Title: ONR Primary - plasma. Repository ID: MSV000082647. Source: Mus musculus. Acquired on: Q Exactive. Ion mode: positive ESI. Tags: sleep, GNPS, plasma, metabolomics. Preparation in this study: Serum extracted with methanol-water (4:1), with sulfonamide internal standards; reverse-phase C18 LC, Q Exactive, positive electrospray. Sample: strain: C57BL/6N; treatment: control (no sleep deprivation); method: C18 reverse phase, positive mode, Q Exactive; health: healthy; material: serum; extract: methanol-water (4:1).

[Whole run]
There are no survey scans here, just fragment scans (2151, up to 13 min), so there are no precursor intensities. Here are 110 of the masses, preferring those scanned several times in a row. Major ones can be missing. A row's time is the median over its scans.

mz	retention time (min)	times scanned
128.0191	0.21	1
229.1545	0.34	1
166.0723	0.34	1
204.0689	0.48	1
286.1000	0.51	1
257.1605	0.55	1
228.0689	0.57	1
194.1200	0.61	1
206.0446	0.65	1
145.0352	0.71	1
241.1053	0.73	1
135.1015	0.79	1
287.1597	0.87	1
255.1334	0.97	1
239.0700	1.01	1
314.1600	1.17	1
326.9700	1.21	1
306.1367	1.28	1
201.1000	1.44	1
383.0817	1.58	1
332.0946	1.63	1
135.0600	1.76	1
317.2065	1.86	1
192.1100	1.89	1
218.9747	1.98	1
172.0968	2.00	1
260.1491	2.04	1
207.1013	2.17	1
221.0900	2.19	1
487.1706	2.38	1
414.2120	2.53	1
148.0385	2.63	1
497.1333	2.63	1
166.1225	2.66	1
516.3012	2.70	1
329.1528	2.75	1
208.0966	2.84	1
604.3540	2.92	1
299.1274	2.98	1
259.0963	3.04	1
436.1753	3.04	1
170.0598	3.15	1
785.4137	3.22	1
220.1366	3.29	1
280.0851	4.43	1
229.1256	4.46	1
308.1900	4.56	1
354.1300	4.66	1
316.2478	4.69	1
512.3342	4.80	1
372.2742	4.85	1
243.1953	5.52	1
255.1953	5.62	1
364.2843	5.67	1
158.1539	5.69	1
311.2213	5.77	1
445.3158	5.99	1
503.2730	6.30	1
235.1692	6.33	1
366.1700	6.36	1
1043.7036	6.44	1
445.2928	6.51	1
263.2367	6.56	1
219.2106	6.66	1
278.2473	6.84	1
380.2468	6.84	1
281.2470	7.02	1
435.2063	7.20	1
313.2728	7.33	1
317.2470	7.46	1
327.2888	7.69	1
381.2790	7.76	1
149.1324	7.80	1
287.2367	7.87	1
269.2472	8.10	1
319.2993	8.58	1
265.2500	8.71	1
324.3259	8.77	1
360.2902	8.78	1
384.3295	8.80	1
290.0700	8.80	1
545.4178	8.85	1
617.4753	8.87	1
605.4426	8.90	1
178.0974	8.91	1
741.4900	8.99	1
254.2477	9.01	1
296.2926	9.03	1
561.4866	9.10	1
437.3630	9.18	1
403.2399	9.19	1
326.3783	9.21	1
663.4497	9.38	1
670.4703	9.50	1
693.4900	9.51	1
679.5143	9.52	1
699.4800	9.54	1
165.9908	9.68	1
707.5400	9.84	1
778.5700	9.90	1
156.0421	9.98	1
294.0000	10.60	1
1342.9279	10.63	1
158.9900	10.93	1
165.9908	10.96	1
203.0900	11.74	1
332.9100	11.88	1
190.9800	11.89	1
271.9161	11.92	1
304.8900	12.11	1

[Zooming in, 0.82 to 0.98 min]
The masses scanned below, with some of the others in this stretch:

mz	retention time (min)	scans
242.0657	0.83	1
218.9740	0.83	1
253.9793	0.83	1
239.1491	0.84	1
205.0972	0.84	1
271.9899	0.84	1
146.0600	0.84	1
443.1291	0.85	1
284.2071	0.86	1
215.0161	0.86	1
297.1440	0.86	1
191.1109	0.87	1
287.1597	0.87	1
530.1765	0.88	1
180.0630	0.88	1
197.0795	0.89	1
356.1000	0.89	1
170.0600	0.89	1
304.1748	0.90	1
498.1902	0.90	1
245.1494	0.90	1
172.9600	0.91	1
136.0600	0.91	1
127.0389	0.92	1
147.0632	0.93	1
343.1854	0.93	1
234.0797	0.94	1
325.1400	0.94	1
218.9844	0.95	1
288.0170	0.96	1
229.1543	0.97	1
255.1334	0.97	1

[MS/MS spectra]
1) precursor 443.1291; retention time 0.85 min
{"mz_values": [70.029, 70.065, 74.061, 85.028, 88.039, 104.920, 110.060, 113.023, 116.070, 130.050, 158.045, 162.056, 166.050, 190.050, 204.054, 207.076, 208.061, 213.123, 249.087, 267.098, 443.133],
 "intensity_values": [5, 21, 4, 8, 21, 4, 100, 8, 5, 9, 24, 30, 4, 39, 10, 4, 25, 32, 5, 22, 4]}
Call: Ion formula probably C18H23N2O11+.
Peak formulas, by exact mass:
- 443.133: precursor
- 267.098: C12H15N2O5+
- 249.087: C12H13N2O4+
- 213.123: C10H17N2O3+
- 208.061: C10H10NO4+
- 207.076: C10H11N2O3+
- 190.050: C10H8NO3+
- 162.056: C9H8NO2+
- 158.045: C6H8NO4+
- 130.050: C5H8NO3+
- 116.070: C5H10NO2+
- 113.023: C5H5O3+
- 110.060: C6H8NO+
- 88.039: C3H6NO2+
- 85.028: C4H5O2+
- 74.061: C3H8NO+
- 70.065: C4H8N+
- 70.029: C3H4NO+

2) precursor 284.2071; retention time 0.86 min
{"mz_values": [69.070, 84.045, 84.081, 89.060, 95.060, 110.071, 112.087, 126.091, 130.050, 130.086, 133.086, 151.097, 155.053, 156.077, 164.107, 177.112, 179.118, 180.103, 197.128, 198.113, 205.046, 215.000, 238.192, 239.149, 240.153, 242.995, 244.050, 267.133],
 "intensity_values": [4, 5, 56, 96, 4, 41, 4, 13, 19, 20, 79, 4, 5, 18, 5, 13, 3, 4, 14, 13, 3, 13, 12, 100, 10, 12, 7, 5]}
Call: The ion is C12H30NO6+. Likely class: Organooxygen compounds. A better scan would help confirm this.
Peak formulas, by exact mass:
- 239.149: C10H23O6+ (loss of C2H7N)
- 133.086: C6H13O3+
- 89.060: C4H9O2+

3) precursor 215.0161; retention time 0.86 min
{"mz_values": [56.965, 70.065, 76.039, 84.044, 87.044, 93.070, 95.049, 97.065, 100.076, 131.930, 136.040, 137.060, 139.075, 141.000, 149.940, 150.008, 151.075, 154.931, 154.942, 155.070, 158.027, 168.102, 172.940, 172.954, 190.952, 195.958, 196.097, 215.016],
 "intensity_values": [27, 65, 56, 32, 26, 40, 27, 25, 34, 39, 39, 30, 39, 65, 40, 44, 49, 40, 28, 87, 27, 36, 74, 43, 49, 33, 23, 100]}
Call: Reads as inorganic or metal-containing ion. A better scan would help confirm this.

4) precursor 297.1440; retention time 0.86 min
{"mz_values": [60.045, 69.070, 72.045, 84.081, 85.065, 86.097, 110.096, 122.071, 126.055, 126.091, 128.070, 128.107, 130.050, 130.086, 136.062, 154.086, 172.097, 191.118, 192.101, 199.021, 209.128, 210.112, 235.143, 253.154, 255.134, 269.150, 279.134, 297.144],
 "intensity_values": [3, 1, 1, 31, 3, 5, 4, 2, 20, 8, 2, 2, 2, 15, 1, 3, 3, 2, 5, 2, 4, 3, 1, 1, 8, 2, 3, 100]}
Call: The ion is C14H21N2O5+. Likely class: Carboxylic acids and derivatives.
Peak formulas, by exact mass:
- 297.144: precursor
- 279.134: C14H19N2O4+ (loss of H2O)
- 269.150: C13H21N2O4+ (loss of CO)
- 255.134: C12H19N2O4+ (loss of C2H2O)
- 253.154: C13H21N2O3+ (loss of CO2)
- 235.143: C13H19N2O2+ (loss of CH2O3)
- 210.112: C11H16NO3+ (loss of C3H5NO2)
- 209.128: C11H17N2O2+ (loss of C3H4O3)
- 192.101: C11H14NO2+
- 191.118: C11H15N2O+
- 172.097: C8H14NO3+
- 154.086: C8H12NO2+
- 130.086: C6H12NO2+
- 130.050: C5H8NO3+
- 128.107: C7H14NO+
- 128.070: C6H10NO2+
- 126.091: C7H12NO+
- 126.055: C6H8NO2+
- 110.096: C7H12N+
- 86.097: C5H12N+
- 85.065: C5H9O+
- 84.081: C5H10N+
- 72.045: C3H6NO+
- 69.070: C5H9+
- 60.045: C2H6NO+

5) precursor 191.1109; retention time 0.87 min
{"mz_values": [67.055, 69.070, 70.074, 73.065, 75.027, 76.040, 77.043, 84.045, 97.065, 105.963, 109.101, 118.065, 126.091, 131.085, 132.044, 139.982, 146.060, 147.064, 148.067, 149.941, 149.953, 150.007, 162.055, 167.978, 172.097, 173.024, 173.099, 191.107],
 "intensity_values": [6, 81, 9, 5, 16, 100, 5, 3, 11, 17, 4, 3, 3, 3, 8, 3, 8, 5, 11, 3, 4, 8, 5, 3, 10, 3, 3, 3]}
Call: Fragments with one fitting formula: 73.065 C4H9O+, 69.070 C5H9+. No formula scored well. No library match.

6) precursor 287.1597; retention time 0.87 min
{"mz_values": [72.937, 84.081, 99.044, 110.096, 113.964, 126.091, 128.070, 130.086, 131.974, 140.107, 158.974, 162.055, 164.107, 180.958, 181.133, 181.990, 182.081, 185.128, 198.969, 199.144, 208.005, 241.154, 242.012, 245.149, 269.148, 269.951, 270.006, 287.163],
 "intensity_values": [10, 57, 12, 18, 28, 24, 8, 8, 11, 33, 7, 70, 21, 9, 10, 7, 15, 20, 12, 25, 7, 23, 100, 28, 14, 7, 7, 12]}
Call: C13H23N2O5+; most likely C13H22N2O5 as [M+H]+. No structure assigned. Likely class: Carboxylic acids and derivatives.
Peak formulas, by exact mass:
- 287.163: precursor
- 245.149: C11H21N2O4+ (loss of C2H2O)
- 241.154: C12H21N2O3+ (loss of CH2O2)
- 199.144: C10H19N2O2+ (loss of C3H4O3)
- 185.128: C9H17N2O2+
- 182.081: C9H12NO3+
- 181.133: C10H17N2O+
- 164.107: C10H14NO+
- 140.107: C8H14NO+
- 130.086: C6H12NO2+
- 128.070: C6H10NO2+
- 126.091: C7H12NO+
- 110.096: C7H12N+
- 99.044: C5H7O2+
- 84.081: C5H10N+

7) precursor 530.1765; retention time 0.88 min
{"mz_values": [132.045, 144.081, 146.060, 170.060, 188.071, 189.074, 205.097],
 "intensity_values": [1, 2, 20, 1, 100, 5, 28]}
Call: Tentative formulas, best first: C25H28N3O10+, score 0.35. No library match.

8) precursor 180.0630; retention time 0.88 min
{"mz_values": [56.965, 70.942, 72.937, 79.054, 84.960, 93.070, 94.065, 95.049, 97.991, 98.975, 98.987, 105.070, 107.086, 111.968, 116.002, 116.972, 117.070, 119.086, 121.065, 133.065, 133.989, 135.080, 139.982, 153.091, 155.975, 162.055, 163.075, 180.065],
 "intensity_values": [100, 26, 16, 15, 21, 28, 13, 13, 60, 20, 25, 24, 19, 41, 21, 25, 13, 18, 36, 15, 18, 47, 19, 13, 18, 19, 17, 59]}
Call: Fragments with one fitting formula: 95.049 C6H7O+, 94.065 C6H8N+, 79.054 C6H7+. No formula scored well. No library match.

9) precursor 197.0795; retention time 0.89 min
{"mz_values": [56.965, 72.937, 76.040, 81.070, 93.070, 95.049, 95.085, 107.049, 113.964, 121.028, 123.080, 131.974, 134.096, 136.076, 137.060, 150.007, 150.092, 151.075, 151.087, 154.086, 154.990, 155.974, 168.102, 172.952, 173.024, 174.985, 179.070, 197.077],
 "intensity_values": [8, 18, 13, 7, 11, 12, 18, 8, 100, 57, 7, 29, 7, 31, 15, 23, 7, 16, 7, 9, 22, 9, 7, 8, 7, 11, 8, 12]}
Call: Precursor loses CH2O2 to 151.075. Fragments with one fitting formula: 151.087 C8H11N2O+, 137.060 C8H9O2+, 136.076 C8H10NO+, 134.096 C9H12N+, 123.080 C8H11O+, 107.049 C7H7O+, 95.085 C7H11+, 95.049 C6H7O+, 93.070 C7H9+, 81.070 C6H9+, 76.040 C2H6NO2+. Possible markers: 136.076 (tyrosine immonium). No formula scored well. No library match.

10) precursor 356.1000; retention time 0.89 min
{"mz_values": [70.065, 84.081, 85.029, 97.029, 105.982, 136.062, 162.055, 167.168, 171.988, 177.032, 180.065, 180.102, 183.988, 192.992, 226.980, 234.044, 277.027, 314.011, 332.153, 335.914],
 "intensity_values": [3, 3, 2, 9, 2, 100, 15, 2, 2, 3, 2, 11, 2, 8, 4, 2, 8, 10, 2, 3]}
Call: Fragments with one fitting formula: 136.062 C5H6N5+, 97.029 C5H5O2+. Possible markers: 136.062 (protonated adenine). No formula scored well. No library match.

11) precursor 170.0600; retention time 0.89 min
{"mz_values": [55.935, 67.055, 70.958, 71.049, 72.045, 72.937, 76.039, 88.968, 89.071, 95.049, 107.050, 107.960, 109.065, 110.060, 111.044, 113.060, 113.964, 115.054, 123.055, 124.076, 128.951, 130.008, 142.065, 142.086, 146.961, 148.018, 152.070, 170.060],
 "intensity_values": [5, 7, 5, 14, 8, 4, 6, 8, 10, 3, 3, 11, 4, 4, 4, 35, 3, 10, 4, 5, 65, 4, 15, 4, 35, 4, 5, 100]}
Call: Ion formula probably C11H8NO+.

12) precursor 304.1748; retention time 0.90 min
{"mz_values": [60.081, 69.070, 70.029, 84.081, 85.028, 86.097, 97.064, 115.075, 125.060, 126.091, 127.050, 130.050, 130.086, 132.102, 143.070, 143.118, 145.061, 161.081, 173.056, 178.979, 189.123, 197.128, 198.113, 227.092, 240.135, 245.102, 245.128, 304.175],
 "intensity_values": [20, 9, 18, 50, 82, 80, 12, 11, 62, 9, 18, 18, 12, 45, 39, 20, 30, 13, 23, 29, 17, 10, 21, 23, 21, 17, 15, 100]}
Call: CAR 7:1;O2, C14H25NO6, [M+H]+; acylcarnitine by its class-specific fragments.
Peak formulas, by exact mass:
- 304.175: precursor
- 245.102: C11H17O6+ (loss of C3H9N)
- 240.135: C13H20O4+•
- 227.092: C11H15O5+
- 198.113: C10H16NO3+
- 161.081: C7H13O4+
- 143.070: C7H11O3+
- 132.102: C6H14NO2+
- 130.086: C6H12NO2+
- 130.050: C5H8NO3+
- 126.091: C7H12NO+
- 125.060: C7H9O2+
- 115.075: C6H11O2+
- 97.064: C6H9O+
- 86.097: C5H12N+
- 85.028: C4H5O2+
- 84.081: C5H10N+
- 70.029: C3H4NO+
- 69.070: C5H9+
- 60.081: C3H10N+

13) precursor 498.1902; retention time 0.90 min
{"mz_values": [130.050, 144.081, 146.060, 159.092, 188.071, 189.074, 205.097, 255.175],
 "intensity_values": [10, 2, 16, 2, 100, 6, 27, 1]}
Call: Tentative formulas, best first: C22H32N3O8S+, score 0.53. Top candidate: [M+H]+ of C22H31N3O8S. Under C22H32N3O8S+: fragment formulas: 205.097 C11H13N2O2+, 188.071 C11H10NO2+, 146.060 C9H8NO+, 130.050 C5H8NO3+. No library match.

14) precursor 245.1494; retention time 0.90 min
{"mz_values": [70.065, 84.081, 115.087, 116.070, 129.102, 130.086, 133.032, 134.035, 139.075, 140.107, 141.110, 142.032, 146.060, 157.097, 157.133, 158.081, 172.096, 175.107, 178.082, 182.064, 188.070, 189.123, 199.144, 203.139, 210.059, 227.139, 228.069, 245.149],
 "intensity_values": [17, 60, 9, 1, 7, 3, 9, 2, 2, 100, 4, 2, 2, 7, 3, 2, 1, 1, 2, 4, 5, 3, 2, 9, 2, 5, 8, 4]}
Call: The ion is C11H21N2O4+. Likely class: Carboxylic acids and derivatives.
Peak formulas, by exact mass:
- 245.149: precursor
- 227.139: C11H19N2O3+ (loss of H2O)
- 203.139: C9H19N2O3+ (loss of C2H2O)
- 157.097: C7H13N2O2+ (loss of C4H8O2)
- 140.107: C8H14NO+
- 129.102: C6H13N2O+
- 115.087: C5H11N2O+
- 84.081: C5H10N+
- 70.065: C4H8N+

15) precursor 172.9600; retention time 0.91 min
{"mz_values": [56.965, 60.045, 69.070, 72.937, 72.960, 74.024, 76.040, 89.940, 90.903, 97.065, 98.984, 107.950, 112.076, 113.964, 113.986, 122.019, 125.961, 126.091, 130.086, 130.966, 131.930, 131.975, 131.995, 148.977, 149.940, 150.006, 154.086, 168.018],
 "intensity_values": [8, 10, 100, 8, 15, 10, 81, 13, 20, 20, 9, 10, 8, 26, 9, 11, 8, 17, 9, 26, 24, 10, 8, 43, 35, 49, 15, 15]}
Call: Reads as inorganic or metal-containing ion. A better scan would help confirm this.

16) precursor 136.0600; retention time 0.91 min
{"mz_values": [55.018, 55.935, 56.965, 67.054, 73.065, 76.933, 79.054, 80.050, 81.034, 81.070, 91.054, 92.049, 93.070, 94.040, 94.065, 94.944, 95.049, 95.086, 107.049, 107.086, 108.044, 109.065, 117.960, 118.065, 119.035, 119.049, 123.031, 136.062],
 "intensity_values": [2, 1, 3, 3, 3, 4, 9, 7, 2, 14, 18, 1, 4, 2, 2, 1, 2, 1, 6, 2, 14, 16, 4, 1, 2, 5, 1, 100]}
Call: Fragments with one fitting formula: 119.035 C5H3N4+, 94.040 C4H4N3+, 73.065 C4H9O+, 67.054 C5H7+. No formula scored well. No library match.

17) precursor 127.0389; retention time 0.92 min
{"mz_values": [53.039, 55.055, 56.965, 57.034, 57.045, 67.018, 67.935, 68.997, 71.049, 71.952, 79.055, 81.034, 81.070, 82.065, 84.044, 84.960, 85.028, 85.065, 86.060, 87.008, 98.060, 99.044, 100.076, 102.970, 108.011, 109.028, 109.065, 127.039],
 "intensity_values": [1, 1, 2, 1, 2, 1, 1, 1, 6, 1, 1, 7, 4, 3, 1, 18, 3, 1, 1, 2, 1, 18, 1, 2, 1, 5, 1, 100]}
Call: The ion is C6H7O3+.
Peak formulas, by exact mass:
- 127.039: precursor
- 109.028: C6H5O2+ (loss of H2O)
- 99.044: C5H7O2+ (loss of CO)
- 87.008: C3H3O3+ (loss of C3H4)
- 85.028: C4H5O2+ (loss of C2H2O)
- 81.034: C5H5O+ (loss of CH2O2)
- 71.049: C4H7O+ (loss of C2O2)
- 68.997: C3HO2+ (loss of C3H6O)
- 67.018: C4H3O+ (loss of C2H4O2)
- 57.034: C3H5O+ (loss of C3H2O2)
- 55.055: C4H7+ (loss of C2O3)
- 53.039: C4H5+ (loss of C2H2O3)

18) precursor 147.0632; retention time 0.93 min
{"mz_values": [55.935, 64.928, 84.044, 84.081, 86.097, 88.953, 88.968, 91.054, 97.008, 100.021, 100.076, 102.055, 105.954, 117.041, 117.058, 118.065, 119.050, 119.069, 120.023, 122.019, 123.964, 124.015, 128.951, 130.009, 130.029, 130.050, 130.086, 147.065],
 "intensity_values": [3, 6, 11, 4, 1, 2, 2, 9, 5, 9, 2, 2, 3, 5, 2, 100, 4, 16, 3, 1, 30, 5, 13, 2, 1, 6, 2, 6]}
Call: Ion formula probably C9H8NO+. What was isolated is the M+1 isotope of that ion.

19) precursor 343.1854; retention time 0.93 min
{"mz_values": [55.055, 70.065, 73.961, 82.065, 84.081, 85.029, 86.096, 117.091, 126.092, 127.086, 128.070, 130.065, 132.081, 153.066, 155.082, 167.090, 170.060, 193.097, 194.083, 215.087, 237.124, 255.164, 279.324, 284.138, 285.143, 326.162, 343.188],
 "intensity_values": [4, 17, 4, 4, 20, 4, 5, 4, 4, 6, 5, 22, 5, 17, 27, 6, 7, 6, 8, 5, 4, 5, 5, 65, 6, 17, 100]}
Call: Fragments with one fitting formula: 155.082 C7H11N2O2+, 153.066 C7H9N2O2+, 132.081 C9H10N+, 130.065 C9H8N+, 128.070 C6H10NO2+, 127.086 C6H11N2O+, 126.092 C7H12NO+, 117.091 C6H13O2+, 86.096 C5H12N+, 85.029 C4H5O2+, 84.081 C5H10N+, 82.065 C5H8N+, 70.065 C4H8N+, 55.055 C4H7+. Possible markers: 130.065 (indole methylene), 84.081 (lysine or pipecolate immonium), 70.065 (proline immonium). No formula scored well. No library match.

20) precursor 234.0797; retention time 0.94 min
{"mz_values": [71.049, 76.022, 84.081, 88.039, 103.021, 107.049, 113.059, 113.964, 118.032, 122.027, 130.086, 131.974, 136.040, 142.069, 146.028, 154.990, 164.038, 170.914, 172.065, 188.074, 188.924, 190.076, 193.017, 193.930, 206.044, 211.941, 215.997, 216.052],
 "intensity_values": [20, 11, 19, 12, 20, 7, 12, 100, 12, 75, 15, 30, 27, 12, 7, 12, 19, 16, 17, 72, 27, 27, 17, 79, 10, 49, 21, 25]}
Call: Ion formula probably C9H16NO4S+. Likely class: Carboxylic acids and derivatives.
Peak formulas, by exact mass:
- 188.074: C8H14NO2S+ (loss of CH2O2)
- 164.038: C5H10NO3S+ (loss of C4H6O)
- 146.028: C5H8NO2S+ (loss of C4H8O2)
- 142.069: C7H12NS+ (loss of C2H4O4)
- 136.040: C7H6NO2+
- 131.974: C3H2NO3S+
- 130.086: C6H12NO2+
- 122.027: C3H8NO2S+
- 118.032: C4H8NOS+
- 113.964: C3NO2S+
- 113.059: C6H9O2+
- 107.049: C7H7O+
- 103.021: C4H7OS+
- 88.039: C3H6NO2+
- 84.081: C5H10N+
- 76.022: C2H6NS+
- 71.049: C4H7O+

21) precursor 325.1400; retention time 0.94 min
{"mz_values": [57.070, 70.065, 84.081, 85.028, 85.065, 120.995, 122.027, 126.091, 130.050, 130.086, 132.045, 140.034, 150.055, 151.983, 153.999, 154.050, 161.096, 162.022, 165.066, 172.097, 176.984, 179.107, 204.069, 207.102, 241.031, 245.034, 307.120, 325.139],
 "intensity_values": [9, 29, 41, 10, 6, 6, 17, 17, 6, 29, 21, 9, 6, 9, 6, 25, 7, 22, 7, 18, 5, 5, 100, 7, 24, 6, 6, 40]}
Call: Fragments with one fitting formula: 172.097 C8H14NO3+, 154.050 C7H8NO3+, 140.034 C6H6NO3+, 130.086 C6H12NO2+, 130.050 C5H8NO3+, 126.091 C7H12NO+, 85.065 C5H9O+, 85.028 C4H5O2+, 84.081 C5H10N+, 70.065 C4H8N+, 57.070 C4H9+. Possible markers: 84.081 (lysine or pipecolate immonium), 70.065 (proline immonium). No formula scored well. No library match.

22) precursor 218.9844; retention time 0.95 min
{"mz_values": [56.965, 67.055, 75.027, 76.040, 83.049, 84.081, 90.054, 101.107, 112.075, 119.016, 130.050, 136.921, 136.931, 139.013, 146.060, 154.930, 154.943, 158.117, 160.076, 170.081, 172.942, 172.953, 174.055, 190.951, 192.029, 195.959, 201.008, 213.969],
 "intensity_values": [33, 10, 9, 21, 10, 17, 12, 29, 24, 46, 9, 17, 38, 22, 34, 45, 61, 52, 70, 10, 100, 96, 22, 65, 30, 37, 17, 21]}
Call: Reads as inorganic or metal-containing ion. A better scan would help confirm this.

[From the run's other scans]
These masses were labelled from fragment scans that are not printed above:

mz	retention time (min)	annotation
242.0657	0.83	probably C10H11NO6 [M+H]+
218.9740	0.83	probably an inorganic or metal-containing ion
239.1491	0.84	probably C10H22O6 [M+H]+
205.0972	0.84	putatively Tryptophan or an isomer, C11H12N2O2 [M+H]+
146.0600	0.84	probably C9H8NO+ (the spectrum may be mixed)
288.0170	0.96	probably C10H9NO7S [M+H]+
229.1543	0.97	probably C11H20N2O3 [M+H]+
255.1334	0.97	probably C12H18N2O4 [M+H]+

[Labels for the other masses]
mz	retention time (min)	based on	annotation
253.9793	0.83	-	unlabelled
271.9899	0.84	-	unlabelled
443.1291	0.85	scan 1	tentatively C18H23N2O11+
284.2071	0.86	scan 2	probably C12H30NO6+
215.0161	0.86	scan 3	probably an inorganic or metal-containing ion
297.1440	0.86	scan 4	C14H21N2O5+
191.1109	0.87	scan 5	unlabelled
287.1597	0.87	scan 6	probably C13H22N2O5 [M+H]+
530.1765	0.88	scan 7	unlabelled
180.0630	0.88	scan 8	unlabelled
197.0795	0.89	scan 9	unlabelled
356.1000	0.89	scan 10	unlabelled
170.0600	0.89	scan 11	tentatively C11H8NO+
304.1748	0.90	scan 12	CAR 7:1;O2, C14H25NO6 [M+H]+
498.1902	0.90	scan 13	unlabelled
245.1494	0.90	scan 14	C11H21N2O4+
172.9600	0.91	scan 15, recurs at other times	probably an inorganic or metal-containing ion (perhaps background, or a peak's tail)
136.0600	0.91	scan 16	unlabelled
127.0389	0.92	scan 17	C6H7O3+
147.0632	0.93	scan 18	perhaps an isotope peak of C9H8NO+
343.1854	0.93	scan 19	unlabelled
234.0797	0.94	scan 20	tentatively C9H16NO4S+
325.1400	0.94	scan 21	unlabelled
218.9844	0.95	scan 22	probably an inorganic or metal-containing ion